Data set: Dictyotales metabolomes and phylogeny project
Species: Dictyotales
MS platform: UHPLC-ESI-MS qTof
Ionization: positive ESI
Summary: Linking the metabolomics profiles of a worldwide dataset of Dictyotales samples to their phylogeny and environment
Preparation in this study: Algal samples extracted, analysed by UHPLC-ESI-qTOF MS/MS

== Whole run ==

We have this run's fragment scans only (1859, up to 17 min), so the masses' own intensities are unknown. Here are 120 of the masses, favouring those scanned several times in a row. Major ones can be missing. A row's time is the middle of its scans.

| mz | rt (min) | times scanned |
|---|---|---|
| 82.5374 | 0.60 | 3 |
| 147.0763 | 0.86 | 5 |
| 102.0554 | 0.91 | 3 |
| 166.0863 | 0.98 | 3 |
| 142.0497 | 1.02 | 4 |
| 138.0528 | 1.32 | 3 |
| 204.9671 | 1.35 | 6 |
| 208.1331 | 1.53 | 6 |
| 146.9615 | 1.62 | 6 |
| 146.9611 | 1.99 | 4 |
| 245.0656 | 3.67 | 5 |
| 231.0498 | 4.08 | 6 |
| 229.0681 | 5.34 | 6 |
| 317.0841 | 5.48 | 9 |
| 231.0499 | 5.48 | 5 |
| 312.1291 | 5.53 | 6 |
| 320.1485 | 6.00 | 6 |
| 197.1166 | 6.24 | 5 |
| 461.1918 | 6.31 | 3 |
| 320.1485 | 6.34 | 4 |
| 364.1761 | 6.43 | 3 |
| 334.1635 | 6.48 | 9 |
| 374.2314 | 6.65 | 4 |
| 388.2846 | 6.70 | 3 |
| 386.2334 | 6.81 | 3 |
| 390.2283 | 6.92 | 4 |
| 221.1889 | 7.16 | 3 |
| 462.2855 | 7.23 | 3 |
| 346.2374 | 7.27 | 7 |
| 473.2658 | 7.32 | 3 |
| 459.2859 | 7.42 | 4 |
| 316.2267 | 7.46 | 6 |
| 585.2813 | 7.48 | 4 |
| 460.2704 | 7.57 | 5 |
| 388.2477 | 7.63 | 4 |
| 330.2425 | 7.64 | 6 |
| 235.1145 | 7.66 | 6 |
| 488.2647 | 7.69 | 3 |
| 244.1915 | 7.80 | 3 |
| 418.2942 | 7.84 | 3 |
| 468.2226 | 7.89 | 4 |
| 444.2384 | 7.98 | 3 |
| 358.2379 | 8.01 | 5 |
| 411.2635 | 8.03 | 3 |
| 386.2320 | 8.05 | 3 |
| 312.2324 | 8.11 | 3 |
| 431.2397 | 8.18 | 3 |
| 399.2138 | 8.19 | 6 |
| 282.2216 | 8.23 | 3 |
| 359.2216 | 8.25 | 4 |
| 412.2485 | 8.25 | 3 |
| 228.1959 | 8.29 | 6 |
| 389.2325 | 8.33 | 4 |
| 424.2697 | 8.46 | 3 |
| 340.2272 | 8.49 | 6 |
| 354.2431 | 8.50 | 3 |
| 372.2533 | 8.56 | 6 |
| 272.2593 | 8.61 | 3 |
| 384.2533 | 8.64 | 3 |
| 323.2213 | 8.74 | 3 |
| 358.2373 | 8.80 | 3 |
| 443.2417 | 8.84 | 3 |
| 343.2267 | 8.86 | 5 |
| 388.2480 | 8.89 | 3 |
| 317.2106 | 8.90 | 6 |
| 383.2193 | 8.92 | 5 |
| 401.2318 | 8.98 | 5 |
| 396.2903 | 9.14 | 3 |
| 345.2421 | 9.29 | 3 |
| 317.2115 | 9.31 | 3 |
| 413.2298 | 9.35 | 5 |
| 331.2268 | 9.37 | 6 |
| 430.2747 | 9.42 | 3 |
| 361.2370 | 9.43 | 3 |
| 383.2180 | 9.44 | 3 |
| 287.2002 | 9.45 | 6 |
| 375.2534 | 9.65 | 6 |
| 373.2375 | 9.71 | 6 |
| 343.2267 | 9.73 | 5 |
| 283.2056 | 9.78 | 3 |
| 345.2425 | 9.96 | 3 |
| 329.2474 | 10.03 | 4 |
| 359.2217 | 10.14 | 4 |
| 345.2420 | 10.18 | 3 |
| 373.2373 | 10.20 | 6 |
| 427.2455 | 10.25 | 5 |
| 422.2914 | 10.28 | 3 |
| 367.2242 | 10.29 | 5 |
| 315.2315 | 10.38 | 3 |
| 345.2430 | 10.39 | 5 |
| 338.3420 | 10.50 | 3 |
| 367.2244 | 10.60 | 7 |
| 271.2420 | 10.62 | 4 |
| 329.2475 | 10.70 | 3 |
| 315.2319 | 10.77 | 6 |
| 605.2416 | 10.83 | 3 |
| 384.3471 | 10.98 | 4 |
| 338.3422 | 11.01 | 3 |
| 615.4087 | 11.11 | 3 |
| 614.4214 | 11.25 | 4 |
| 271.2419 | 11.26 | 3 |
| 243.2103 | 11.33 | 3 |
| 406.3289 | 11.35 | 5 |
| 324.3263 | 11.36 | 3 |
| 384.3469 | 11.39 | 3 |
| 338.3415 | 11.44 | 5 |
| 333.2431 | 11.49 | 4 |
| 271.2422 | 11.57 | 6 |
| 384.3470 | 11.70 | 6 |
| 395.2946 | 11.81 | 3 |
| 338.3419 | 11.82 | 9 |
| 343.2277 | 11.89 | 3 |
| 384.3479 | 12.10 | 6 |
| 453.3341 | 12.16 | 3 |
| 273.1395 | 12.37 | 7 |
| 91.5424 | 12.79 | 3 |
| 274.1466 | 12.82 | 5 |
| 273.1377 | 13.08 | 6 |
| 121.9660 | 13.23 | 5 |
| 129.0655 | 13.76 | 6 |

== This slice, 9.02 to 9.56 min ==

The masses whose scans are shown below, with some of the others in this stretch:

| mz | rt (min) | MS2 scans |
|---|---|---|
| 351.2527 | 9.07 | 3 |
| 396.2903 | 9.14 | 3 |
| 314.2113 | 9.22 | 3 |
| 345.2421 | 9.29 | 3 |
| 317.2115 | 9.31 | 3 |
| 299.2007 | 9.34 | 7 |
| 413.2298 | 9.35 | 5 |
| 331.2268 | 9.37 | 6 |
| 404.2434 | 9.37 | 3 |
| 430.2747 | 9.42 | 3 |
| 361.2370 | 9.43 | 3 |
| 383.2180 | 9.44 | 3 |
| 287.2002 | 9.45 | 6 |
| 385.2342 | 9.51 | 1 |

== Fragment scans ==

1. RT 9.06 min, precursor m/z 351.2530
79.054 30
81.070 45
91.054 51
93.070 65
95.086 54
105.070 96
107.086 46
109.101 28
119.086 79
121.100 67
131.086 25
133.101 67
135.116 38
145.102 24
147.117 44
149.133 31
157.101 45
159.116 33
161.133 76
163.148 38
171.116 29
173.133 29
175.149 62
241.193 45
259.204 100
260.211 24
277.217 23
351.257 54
Ranked ion formulas (unconfirmed): C22H31N4+, score 0.09. Low-mass fragments fit 173.133 C13H17+, 163.148 C12H19+, 161.133 C12H17+, 159.116 C12H15+, 149.133 C11H17+, 147.117 C11H15+, 145.102 C11H13+, 135.116 C10H15+, 133.101 C10H13+, 131.086 C10H11+, 121.100 C9H13+, 119.086 C9H11+, 109.101 C8H13+, 107.086 C8H11+, 105.070 C8H9+, 95.086 C7H11+, 93.070 C7H9+, 91.054 C7H7+, 81.070 C6H9+, 79.054 C6H7+.

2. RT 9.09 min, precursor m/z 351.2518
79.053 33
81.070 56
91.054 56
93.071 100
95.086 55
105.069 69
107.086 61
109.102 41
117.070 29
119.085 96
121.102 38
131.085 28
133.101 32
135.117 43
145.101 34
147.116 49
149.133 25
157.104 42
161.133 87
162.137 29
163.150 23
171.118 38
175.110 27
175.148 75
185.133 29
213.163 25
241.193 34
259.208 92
Low-mass fragments fit 161.133 C12H17+, 149.133 C11H17+, 147.116 C11H15+, 145.101 C11H13+, 135.117 C10H15+, 133.101 C10H13+, 131.085 C10H11+, 121.102 C9H13+, 119.085 C9H11+, 117.070 C9H9+, 109.102 C8H13+, 107.086 C8H11+, 105.069 C8H9+, 95.086 C7H11+, 93.071 C7H9+, 91.054 C7H7+, 81.070 C6H9+, 79.053 C6H7+.

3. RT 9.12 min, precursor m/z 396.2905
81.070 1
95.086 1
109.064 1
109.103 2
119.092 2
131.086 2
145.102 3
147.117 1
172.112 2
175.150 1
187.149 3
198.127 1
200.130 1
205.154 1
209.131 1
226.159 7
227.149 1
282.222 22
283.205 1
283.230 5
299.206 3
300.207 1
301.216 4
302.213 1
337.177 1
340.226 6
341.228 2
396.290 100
Best ion formula, uncertain: C26H38NO2+. This scan alone may not settle the call.
Annotated peaks: 81.070: C6H9+; 95.086: C7H11+; 109.064: C7H9O+; 131.086: C10H11+; 145.102: C11H13+; 147.117: C11H15+; 172.112: C12H14N+; 187.149: C14H19+; 198.127: C14H16N+; 226.159: C16H20N+; 282.222: C20H28N+; 283.205: C20H27O+; 283.230: C20H29N+•; 301.216: C20H29O2+ (loss of C6H9N); 302.213: C19H28NO2+ (loss of C7H10); 340.226: C22H30NO2+ (loss of C4H8); 396.290: C26H38NO2+ precursor

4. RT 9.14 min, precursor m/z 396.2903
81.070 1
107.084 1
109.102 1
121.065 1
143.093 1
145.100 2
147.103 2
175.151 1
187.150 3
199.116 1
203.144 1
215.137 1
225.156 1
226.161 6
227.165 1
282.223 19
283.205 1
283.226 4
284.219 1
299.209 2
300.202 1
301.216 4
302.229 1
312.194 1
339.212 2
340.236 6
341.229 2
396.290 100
Best ion formula, uncertain: C26H38NO2+. This scan alone may not settle the call.
Annotated peaks: 81.070: C6H9+; 109.102: C8H13+; 121.065: C8H9O+; 203.144: C14H19O+; 282.223: C20H28N+; 283.205: C20H27O+; 301.216: C20H29O2+ (loss of C6H9N); 396.290: C26H38NO2+ precursor

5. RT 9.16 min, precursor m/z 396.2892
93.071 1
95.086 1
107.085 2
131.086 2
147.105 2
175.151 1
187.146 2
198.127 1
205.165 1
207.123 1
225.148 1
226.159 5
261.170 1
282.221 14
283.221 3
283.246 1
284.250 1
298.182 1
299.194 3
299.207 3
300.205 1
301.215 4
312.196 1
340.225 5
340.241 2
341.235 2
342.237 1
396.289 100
Best ion formula, uncertain: C26H38NO2+.
Annotated peaks: 95.086: C7H11+; 107.085: C8H11+; 131.086: C10H11+; 147.105: C10H13N+•; 198.127: C14H16N+; 226.159: C16H20N+; 282.221: C20H28N+; 284.250: C21H32+•; 298.182: C19H24NO2+ (loss of C7H14); 301.215: C20H29O2+ (loss of C6H9N); 312.196: C20H26NO2+ (loss of C6H12); 340.225: C22H30NO2+ (loss of C4H8); 340.241: C23H32O2+•; 341.235: C22H31NO2+•; 396.289: C26H38NO2+ precursor

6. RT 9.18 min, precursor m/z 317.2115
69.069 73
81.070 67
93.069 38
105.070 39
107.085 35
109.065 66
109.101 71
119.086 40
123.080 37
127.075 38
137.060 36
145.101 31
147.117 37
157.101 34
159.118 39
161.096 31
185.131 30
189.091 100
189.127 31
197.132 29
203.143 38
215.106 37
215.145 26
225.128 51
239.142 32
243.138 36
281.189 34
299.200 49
The ion is C20H29O3+.
Annotated peaks: 69.069: C5H9+; 81.070: C6H9+; 93.069: C7H9+; 105.070: C8H9+; 107.085: C8H11+; 109.065: C7H9O+; 109.101: C8H13+; 119.086: C9H11+; 123.080: C8H11O+; 127.075: C7H11O2+; 137.060: C8H9O2+; 145.101: C11H13+; 147.117: C11H15+; 157.101: C12H13+; 159.118: C12H15+; 161.096: C11H13O+; 185.131: C14H17+; 189.091: C12H13O2+; 189.127: C13H17O+; 197.132: C15H17+; 203.143: C14H19O+; 215.106: C14H15O2+; 239.142: C17H19O+; 243.138: C16H19O2+ (loss of C4H10O); 281.189: C20H25O+ (loss of 2 H2O); 299.200: C20H27O2+ (loss of H2O)
Structure candidates for C20H28O3 [M+H]+, most likely first: hydroxyretinoate, CC(C=CC1=C(C)C(O)CCC1(C)C)=CC=CC(C)=CC(=O)O 12%; other 88%

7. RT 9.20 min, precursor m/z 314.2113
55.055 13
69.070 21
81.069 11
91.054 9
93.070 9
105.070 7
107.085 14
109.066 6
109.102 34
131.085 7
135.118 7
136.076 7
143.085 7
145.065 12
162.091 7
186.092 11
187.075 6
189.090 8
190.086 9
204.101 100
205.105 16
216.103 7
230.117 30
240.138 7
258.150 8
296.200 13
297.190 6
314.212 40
C20H28NO2+; most likely C20H27NO2 as [M+H]+. No structure assigned.
Annotated peaks: 55.055: C4H7+; 69.070: C5H9+; 81.069: C6H9+; 91.054: C7H7+; 93.070: C7H9+; 105.070: C8H9+; 107.085: C8H11+; 109.102: C8H13+; 131.085: C10H11+; 135.118: C10H15+; 136.076: C8H10NO+; 143.085: C11H11+; 145.065: C10H9O+; 162.091: C10H12NO+; 186.092: C12H12NO+; 187.075: C12H11O2+; 189.090: C12H13O2+; 190.086: C11H12NO2+; 204.101: C12H14NO2+; 216.103: C13H14NO2+ (loss of C7H14); 230.117: C14H16NO2+ (loss of C6H12); 240.138: C16H18NO+ (loss of C4H10O); 258.150: C16H20NO2+ (loss of C4H8); 296.200: C20H26NO+ (loss of H2O); 314.212: C20H28NO2+ precursor

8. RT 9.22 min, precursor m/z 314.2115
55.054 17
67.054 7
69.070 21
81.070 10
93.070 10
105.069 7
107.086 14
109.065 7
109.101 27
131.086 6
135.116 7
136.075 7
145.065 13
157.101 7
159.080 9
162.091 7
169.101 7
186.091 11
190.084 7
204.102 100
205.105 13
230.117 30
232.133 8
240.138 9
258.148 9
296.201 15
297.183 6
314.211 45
C20H28NO2+; most likely C20H27NO2 as [M+H]+. No structure assigned.
Annotated peaks: 55.054: C4H7+; 67.054: C5H7+; 69.070: C5H9+; 81.070: C6H9+; 93.070: C7H9+; 105.069: C8H9+; 107.086: C8H11+; 109.065: C7H9O+; 109.101: C8H13+; 131.086: C10H11+; 135.116: C10H15+; 145.065: C10H9O+; 157.101: C12H13+; 159.080: C11H11O+; 162.091: C10H12NO+; 169.101: C13H13+; 186.091: C12H12NO+; 204.102: C12H14NO2+; 230.117: C14H16NO2+ (loss of C6H12); 232.133: C14H18NO2+ (loss of C6H10); 240.138: C16H18NO+ (loss of C4H10O); 258.148: C16H20NO2+ (loss of C4H8); 296.201: C20H26NO+ (loss of H2O); 314.211: C20H28NO2+ precursor

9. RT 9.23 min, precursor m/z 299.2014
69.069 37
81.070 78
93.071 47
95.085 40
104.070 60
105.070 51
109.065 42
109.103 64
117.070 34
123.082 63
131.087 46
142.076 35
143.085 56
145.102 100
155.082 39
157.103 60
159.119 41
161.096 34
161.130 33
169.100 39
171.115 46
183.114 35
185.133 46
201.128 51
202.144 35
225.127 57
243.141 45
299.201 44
Best ion formula, uncertain: C20H27O2+.

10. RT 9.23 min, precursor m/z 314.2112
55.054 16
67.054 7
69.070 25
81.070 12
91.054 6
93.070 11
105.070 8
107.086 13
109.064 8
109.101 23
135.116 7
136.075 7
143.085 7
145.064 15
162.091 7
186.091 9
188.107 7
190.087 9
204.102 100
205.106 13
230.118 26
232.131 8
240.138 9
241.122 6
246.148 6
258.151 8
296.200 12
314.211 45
C20H28NO2+; most likely C20H27NO2 as [M+H]+. No structure assigned.
Annotated peaks: 55.054: C4H7+; 67.054: C5H7+; 69.070: C5H9+; 81.070: C6H9+; 91.054: C7H7+; 93.070: C7H9+; 105.070: C8H9+; 107.086: C8H11+; 109.064: C7H9O+; 109.101: C8H13+; 135.116: C10H15+; 136.075: C8H10NO+; 143.085: C11H11+; 145.064: C10H9O+; 162.091: C10H12NO+; 186.091: C12H12NO+; 188.107: C12H14NO+; 190.087: C11H12NO2+; 204.102: C12H14NO2+; 230.118: C14H16NO2+ (loss of C6H12); 240.138: C16H18NO+ (loss of C4H10O); 241.122: C16H17O2+ (loss of C4H11N); 246.148: C15H20NO2+ (loss of C5H8); 296.200: C20H26NO+ (loss of H2O); 314.211: C20H28NO2+ precursor

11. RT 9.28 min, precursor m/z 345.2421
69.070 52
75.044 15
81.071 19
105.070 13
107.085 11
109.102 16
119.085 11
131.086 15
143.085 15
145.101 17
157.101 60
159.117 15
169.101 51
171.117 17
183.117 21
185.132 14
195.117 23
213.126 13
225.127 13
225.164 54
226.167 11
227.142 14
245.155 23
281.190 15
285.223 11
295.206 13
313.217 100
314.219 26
The ion is C22H33O3+.
Annotated peaks: 69.070: C5H9+; 75.044: C3H7O2+; 81.071: C6H9+; 105.070: C8H9+; 107.085: C8H11+; 109.102: C8H13+; 119.085: C9H11+; 131.086: C10H11+; 143.085: C11H11+; 145.101: C11H13+; 157.101: C12H13+; 159.117: C12H15+; 169.101: C13H13+; 171.117: C13H15+; 183.117: C14H15+; 185.132: C14H17+; 225.164: C17H21+; 227.142: C16H19O+; 281.190: C20H25O+; 285.223: C20H29O+ (loss of C2H4O2); 295.206: C21H27O+; 313.217: C21H29O2+ (loss of CH4O)

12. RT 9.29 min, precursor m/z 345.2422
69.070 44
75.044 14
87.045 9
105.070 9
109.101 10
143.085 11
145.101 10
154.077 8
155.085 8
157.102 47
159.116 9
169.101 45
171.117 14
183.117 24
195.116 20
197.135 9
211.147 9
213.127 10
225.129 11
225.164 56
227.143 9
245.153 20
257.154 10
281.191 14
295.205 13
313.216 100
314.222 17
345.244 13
The ion is C22H33O3+.
Annotated peaks: 69.070: C5H9+; 75.044: C3H7O2+; 87.045: C4H7O2+; 105.070: C8H9+; 109.101: C8H13+; 143.085: C11H11+; 145.101: C11H13+; 155.085: C12H11+; 157.102: C12H13+; 159.116: C12H15+; 169.101: C13H13+; 171.117: C13H15+; 183.117: C14H15+; 211.147: C16H19+; 213.127: C15H17O+; 225.164: C17H21+; 227.143: C16H19O+; 245.153: C16H21O2+; 257.154: C17H21O2+ (loss of C5H12O); 281.191: C20H25O+; 295.205: C21H27O+; 313.216: C21H29O2+ (loss of CH4O); 345.244: C22H33O3+ precursor

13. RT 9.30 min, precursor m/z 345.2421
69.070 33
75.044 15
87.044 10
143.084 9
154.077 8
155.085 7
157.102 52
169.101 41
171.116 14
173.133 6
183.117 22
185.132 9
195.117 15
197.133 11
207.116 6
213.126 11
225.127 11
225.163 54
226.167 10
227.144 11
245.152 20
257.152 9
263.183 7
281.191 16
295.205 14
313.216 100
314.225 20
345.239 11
The ion is C22H33O3+.
Annotated peaks: 69.070: C5H9+; 75.044: C3H7O2+; 87.044: C4H7O2+; 155.085: C12H11+; 157.102: C12H13+; 169.101: C13H13+; 171.116: C13H15+; 173.133: C13H17+; 183.117: C14H15+; 185.132: C14H17+; 197.133: C15H17+; 213.126: C15H17O+; 225.163: C17H21+; 245.152: C16H21O2+; 257.152: C17H21O2+ (loss of C5H12O); 281.191: C20H25O+; 295.205: C21H27O+; 313.216: C21H29O2+ (loss of CH4O); 314.225: C21H30O2+•; 345.239: C22H33O3+ precursor

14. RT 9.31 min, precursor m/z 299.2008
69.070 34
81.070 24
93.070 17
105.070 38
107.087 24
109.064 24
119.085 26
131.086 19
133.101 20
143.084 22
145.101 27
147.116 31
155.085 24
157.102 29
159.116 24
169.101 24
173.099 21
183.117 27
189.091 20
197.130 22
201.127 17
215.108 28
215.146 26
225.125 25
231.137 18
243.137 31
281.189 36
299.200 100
The ion is C20H27O2+.
Annotated peaks: 69.070: C5H9+; 81.070: C6H9+; 93.070: C7H9+; 105.070: C8H9+; 107.087: C8H11+; 109.064: C7H9O+; 119.085: C9H11+; 131.086: C10H11+; 133.101: C10H13+; 145.101: C11H13+; 147.116: C11H15+; 155.085: C12H11+; 159.116: C12H15+; 169.101: C13H13+; 183.117: C14H15+; 189.091: C12H13O2+; 201.127: C14H17O+ (loss of C6H10O); 215.108: C14H15O2+ (loss of C6H12); 231.137: C15H19O2+ (loss of C5H8); 243.137: C16H19O2+ (loss of C4H8); 281.189: C20H25O+ (loss of H2O); 299.200: C20H27O2+ precursor

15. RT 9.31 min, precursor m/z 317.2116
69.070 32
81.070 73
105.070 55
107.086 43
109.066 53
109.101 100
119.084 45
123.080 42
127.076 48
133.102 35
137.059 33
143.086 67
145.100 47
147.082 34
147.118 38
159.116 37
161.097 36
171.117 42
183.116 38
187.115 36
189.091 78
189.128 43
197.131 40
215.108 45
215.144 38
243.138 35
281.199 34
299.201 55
C20H29O3+; most likely C20H28O3 as [M+H]+. No structure assigned.
Annotated peaks: 69.070: C5H9+; 81.070: C6H9+; 105.070: C8H9+; 107.086: C8H11+; 109.101: C8H13+; 123.080: C8H11O+; 127.076: C7H11O2+; 137.059: C8H9O2+; 143.086: C11H11+; 161.097: C11H13O+; 171.117: C13H15+; 189.091: C12H13O2+; 189.128: C13H17O+; 215.144: C15H19O+; 243.138: C16H19O2+ (loss of C4H10O); 299.201: C20H27O2+ (loss of H2O)

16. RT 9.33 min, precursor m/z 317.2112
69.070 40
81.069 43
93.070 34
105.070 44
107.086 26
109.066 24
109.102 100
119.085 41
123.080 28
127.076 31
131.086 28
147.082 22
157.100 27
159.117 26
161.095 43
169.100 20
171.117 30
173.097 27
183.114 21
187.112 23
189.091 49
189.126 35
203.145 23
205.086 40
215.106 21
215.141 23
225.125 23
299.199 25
C20H29O3+; most likely C20H28O3 as [M+H]+. No structure assigned.
Annotated peaks: 69.070: C5H9+; 81.069: C6H9+; 93.070: C7H9+; 105.070: C8H9+; 107.086: C8H11+; 109.102: C8H13+; 119.085: C9H11+; 123.080: C8H11O+; 127.076: C7H11O2+; 131.086: C10H11+; 157.100: C12H13+; 159.117: C12H15+; 161.095: C11H13O+; 169.100: C13H13+; 171.117: C13H15+; 173.097: C12H13O+; 187.112: C13H15O+; 189.091: C12H13O2+; 189.126: C13H17O+; 205.086: C12H13O3+; 215.106: C14H15O2+; 299.199: C20H27O2+ (loss of H2O)
Structure candidates for C20H28O3 [M+H]+, most likely first: CC(C)c1ccc2c(c1)C(O)CC1C(C)(C(=O)O)CCCC21C 6%; CC(C)=CCCC(C)C1CCC(C)C2=C1C(O)=C(C)C(=O)C2=O 5%; CC(C)=CCCC(C)C1CC(O)C(C)c2ccc(C(=O)O)cc21 3%; other 86%

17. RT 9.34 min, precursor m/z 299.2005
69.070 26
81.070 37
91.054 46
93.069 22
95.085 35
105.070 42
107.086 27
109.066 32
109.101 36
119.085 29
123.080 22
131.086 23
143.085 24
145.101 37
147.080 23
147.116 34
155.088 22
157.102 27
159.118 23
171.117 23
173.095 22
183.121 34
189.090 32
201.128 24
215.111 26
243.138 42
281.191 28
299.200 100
Appears at about the same time as scan 15, and together they fit one molecule, C20H28O3, as [M+H]+ there and [M+H-H2O]+ here. The ion is then C20H27O2+.
Annotated peaks: 69.070: C5H9+; 81.070: C6H9+; 91.054: C7H7+; 93.069: C7H9+; 95.085: C7H11+; 105.070: C8H9+; 107.086: C8H11+; 109.101: C8H13+; 119.085: C9H11+; 123.080: C8H11O+; 131.086: C10H11+; 143.085: C11H11+; 145.101: C11H13+; 147.080: C10H11O+; 147.116: C11H15+; 171.117: C13H15+; 173.095: C12H13O+; 201.128: C14H17O+ (loss of C6H10O); 243.138: C16H19O2+ (loss of C4H8); 281.191: C20H25O+ (loss of H2O); 299.200: C20H27O2+ precursor

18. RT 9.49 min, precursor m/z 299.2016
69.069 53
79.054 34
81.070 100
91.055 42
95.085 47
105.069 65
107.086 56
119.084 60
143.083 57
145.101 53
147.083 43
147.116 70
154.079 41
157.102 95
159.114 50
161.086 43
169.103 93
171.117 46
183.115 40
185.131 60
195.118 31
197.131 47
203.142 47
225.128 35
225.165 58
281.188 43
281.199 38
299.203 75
Elutes with scan 15, and together they fit one molecule, C20H28O3, as [M+H]+ there and [M+H-H2O]+ here. From this scan alone: Low-mass fragments fit 171.117 C13H15+, 157.102 C12H13+, 145.101 C11H13+, 107.086 C8H11+, 105.069 C8H9+, 95.085 C7H11+, 91.055 C7H7+, 81.070 C6H9+, 79.054 C6H7+, 69.069 C5H9+.

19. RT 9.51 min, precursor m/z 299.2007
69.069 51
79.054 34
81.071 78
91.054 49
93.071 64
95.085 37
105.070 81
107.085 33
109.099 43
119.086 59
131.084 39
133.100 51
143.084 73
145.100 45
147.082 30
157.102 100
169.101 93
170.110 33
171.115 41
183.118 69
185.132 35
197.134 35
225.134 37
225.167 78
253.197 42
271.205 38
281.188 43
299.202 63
Elutes with scan 15, and the two masses fit one molecule, C20H28O3, as [M+H]+ there and [M+H-H2O]+ here. So this ion is probably C20H27O2+.
Annotated peaks: 69.069: C5H9+; 79.054: C6H7+; 81.071: C6H9+; 91.054: C7H7+; 95.085: C7H11+; 105.070: C8H9+; 107.085: C8H11+; 119.086: C9H11+; 145.100: C11H13+; 157.102: C12H13+; 169.101: C13H13+; 170.110: C13H14+•; 183.118: C14H15+; 185.132: C14H17+; 271.205: C19H27O+ (loss of CO); 299.202: C20H27O2+ precursor

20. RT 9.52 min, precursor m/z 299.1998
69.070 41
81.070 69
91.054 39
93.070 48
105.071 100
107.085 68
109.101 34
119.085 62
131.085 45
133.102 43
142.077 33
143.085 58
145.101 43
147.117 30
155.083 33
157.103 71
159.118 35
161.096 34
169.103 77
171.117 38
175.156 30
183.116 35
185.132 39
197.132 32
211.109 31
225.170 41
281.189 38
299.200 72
This mass peaks at the same time as that of scan 15, and the two masses fit one molecule, C20H28O3, as [M+H]+ there and [M+H-H2O]+ here. So this ion is probably C20H27O2+.
Annotated peaks: 69.070: C5H9+; 81.070: C6H9+; 91.054: C7H7+; 93.070: C7H9+; 107.085: C8H11+; 109.101: C8H13+; 119.085: C9H11+; 131.085: C10H11+; 133.102: C10H13+; 142.077: C11H10+•; 143.085: C11H11+; 145.101: C11H13+; 147.117: C11H15+; 161.096: C11H13O+; 171.117: C13H15+; 183.116: C14H15+; 185.132: C14H17+; 197.132: C15H17+; 281.189: C20H25O+ (loss of H2O); 299.200: C20H27O2+ precursor

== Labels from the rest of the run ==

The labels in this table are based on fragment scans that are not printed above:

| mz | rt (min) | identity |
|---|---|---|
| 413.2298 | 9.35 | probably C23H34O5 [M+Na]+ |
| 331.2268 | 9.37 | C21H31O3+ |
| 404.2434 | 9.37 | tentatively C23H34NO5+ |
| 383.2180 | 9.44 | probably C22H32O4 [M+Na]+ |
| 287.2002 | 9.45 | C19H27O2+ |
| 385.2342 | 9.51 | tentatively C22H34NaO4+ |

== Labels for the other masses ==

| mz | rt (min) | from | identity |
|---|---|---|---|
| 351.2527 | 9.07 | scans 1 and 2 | no label |
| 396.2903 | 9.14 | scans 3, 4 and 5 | tentatively C26H38NO2+ |
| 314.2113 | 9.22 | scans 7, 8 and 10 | probably C20H27NO2 [M+H]+ |
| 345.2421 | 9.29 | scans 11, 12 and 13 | C22H33O3+ |
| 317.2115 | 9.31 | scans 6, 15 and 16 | probably C20H28O3 [M+H]+ |
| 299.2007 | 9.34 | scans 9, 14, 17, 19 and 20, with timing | probably [M+H-H2O]+ of the molecule that gives 317.2115 (C20H28O3) |
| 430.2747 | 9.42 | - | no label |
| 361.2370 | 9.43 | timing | probably [M+H]+ of the molecule that gives 383.2180 (C22H32O4) |

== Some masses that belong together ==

- At 9.31 min, 2 masses probably come from one molecule, C20H28O3: 317.2115 [M+H]+ and 299.2007 [M+H-H2O]+.
- At 9.44 min, 2 masses probably come from one molecule, C22H32O4: 383.2180 [M+Na]+ and 361.2370 [M+H]+.